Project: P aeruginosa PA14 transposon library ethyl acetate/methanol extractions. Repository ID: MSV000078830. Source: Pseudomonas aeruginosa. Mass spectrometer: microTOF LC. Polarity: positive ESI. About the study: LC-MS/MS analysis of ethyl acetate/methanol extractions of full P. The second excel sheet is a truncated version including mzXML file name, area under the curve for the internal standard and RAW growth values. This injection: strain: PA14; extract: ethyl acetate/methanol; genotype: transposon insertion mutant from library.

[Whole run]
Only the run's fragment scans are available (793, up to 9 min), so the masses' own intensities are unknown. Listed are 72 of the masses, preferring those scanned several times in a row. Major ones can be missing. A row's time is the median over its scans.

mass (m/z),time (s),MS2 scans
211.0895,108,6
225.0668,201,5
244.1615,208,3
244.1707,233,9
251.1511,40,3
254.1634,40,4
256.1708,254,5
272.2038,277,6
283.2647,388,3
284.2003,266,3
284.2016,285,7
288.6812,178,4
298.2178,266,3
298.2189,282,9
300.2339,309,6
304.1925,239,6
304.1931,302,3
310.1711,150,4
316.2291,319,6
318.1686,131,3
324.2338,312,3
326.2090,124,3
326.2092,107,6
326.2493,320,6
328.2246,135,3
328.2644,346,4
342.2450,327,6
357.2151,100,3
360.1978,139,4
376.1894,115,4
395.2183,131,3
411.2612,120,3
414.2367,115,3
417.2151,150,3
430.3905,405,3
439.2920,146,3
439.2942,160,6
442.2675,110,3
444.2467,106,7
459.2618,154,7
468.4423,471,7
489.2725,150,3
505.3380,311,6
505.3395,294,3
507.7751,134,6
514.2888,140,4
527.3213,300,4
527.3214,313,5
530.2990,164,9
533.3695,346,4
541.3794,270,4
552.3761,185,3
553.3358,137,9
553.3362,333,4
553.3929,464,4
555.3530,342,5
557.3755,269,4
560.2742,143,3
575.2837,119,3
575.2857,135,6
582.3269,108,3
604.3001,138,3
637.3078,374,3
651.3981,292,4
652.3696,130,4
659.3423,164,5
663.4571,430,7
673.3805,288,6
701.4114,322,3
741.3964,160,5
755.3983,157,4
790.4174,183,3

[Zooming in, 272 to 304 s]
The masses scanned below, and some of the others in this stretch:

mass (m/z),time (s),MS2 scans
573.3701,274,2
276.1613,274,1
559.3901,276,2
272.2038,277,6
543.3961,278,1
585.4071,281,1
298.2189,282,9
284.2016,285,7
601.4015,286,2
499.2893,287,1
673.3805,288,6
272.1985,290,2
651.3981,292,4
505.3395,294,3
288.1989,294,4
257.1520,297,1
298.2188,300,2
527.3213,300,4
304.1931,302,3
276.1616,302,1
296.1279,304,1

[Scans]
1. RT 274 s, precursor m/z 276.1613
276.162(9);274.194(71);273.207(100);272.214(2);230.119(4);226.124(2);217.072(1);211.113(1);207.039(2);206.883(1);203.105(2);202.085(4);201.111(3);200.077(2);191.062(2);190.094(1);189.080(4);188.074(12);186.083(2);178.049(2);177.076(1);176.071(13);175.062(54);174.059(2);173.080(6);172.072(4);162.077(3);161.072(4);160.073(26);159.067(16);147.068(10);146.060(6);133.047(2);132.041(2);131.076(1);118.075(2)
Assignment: Best ion formula, uncertain: C16H22NO3+. Much of the strong signal is not assigned to this ion.

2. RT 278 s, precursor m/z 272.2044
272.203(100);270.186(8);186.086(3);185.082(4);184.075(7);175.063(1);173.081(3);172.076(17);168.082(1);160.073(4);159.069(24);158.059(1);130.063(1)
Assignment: [M+H]+ of C18H25NO; probably 2-Nonylquinolin-4(1h)-One, CCCCCCCCCc1cc(=O)c2ccccc2[nH]1 or a near isomer. Confidence 0.83. Class: Quinolines and derivatives.
Ranked candidates for C18H25NO [M+H]+:
2-Nonylquinolin-4(1h)-One, CCCCCCCCCc1cc(=O)c2ccccc2[nH]1 (0.33)
3-methyl-2-octyl-1H-quinolin-4-one, CCCCCCCCc1[nH]c2ccccc2c(=O)c1C (0.04)
not listed (0.63)
Assigned peaks:
272.203 = C18H26NO+ precursor
172.076 = C11H10NO+ (C7H16 lost)

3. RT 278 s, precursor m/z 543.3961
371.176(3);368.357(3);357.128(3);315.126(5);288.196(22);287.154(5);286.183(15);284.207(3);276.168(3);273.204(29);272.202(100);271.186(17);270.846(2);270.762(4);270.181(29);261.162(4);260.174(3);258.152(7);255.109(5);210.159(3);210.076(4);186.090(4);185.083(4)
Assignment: Comes out with scan 2, and together they fit one molecule, C18H25NO, as [M+H]+ there and [2M+H]+ here. The ion is then C36H51N2O2+.
Assigned peaks:
288.196 = C18H26NO2+
287.154 = C20H19N2+
286.183 = C18H24NO2+
272.202 = C18H26NO+

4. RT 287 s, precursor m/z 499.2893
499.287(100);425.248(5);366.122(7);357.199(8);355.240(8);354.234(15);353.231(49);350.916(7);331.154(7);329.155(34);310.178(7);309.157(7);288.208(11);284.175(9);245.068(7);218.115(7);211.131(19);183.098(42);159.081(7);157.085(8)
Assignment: Tentatively CCCCCCCC(CC(=O)O)OC(=O)CC(CCCCC)OC1OC(C)C(O)C(O)C1O or a related isomer (C24H44O9, [M+Na]+). Confidence 0.51. Class: Fatty Acyls. This scan alone may not settle the call.
Ranked candidates for C24H44O9 [M+Na]+:
CCCCCCCC(CC(=O)O)OC(=O)CC(CCCCC)OC1OC(C)C(O)C(O)C1O (0.22)
not listed (0.78)
Assigned peaks:
499.287 = C24H44NaO9+ precursor
353.231 = C18H34NaO5+ (C6H10O4 lost)
329.155 = C14H26NaO7+ (C10H18O2 lost)
309.157 = C13H25O8+ (C11H19NaO lost)
245.068 = C10H13O7+
183.098 = C8H16NaO3+
159.081 = C11H11O+

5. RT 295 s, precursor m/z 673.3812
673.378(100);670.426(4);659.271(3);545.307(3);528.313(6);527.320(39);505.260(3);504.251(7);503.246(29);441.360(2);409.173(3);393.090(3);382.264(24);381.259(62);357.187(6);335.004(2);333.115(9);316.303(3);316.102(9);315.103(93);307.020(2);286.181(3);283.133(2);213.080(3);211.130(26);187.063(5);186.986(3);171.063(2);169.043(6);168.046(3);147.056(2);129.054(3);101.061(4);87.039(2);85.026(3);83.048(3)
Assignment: Tentatively Rha-Rha-C10-C10, CCCCCCCC(CC(=O)O)OC(=O)CC(CCCCCCC)OC1OC(C)C(O)C(O)C1OC1OC(C)C(O)C(O)C1O or a related isomer (C32H58O13, [M+Na]+). Confidence 0.64. Class: Fatty Acyls.
Assigned peaks:
673.378 = C32H58NaO13+ precursor
211.130 = C10H20NaO3+

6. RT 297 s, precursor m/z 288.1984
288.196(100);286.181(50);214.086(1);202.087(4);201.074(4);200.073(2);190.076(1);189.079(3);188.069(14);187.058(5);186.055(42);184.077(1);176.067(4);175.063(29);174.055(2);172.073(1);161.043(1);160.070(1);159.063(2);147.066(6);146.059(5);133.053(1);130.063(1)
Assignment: Likely calcium adduct ion: CaC17H30N+. Confidence 0.56.

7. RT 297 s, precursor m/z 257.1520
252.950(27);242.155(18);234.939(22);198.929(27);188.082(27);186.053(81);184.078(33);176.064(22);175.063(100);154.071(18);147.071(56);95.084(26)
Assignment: Best ion formula, uncertain: C17H21O2+. This ion alone may not settle the call. Much of the strong signal is not assigned to this ion.

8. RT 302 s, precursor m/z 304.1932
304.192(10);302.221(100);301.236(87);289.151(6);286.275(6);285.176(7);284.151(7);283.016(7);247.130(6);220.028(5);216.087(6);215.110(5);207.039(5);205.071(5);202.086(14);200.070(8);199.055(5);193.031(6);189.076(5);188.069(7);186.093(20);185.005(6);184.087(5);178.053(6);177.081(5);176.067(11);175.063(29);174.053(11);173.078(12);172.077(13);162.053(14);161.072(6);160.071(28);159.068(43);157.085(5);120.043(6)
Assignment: Best ion formula, uncertain: C18H26NO3+. Much of the strong signal is not assigned to this ion.

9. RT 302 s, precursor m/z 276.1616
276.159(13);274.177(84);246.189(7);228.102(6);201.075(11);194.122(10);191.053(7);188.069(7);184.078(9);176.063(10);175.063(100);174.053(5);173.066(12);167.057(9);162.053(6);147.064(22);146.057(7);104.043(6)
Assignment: Ion C16H22NO3+, likely [M+H]+ of C16H21NO3; structure open.

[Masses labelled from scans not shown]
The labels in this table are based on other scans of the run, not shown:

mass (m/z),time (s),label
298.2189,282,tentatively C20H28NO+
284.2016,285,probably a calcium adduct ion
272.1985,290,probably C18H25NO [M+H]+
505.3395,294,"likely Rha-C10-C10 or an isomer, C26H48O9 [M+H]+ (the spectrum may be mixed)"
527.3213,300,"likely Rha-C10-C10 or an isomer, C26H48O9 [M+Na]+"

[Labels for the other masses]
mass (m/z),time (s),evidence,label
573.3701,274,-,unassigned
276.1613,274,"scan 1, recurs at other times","tentatively C16H22NO3+ (the spectrum may be mixed) (perhaps background, or a peak's tail)"
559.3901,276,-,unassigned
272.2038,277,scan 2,"likely 2-Nonylquinolin-4(1h)-One or an isomer, C18H25NO [M+H]+"
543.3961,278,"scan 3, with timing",probably [2M+H]+ of the molecule that gives 272.2038 (likely 2-Nonylquinolin-4(1h)-One or an isomer)
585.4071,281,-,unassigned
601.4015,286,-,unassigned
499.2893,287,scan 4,"tentatively CCCCCCCC(CC(=O)O)OC(=O)CC(CCCCC)OC1OC(C)C(O)C(O)C1O or an isomer, C24H44O9 [M+Na]+"
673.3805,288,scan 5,"tentatively Rha-Rha-C10-C10 or an isomer, C32H58O13 [M+Na]+"
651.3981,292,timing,probably [M+H]+ of the molecule that gives 673.3805 (tentatively Rha-Rha-C10-C10 or an isomer)
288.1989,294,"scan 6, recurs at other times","probably a calcium adduct ion (perhaps background, or a peak's tail)"
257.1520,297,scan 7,tentatively C17H21O2+ (the spectrum may be mixed)
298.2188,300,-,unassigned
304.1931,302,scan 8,tentatively C18H26NO3+ (the spectrum may be mixed)
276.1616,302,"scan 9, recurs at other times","probably C16H21NO3 [M+H]+ (perhaps background, or a peak's tail)"
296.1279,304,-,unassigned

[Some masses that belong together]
- At 277 s, 2 masses probably come from one molecule, likely 2-Nonylquinolin-4(1h)-One or an isomer (C18H25NO): 272.2038 [M+H]+ and 543.3961 [2M+H]+.
- At 288 s, 2 masses probably come from one molecule, tentatively Rha-Rha-C10-C10 or an isomer (C32H58O13): 673.3805 [M+Na]+ and 651.3981 [M+H]+.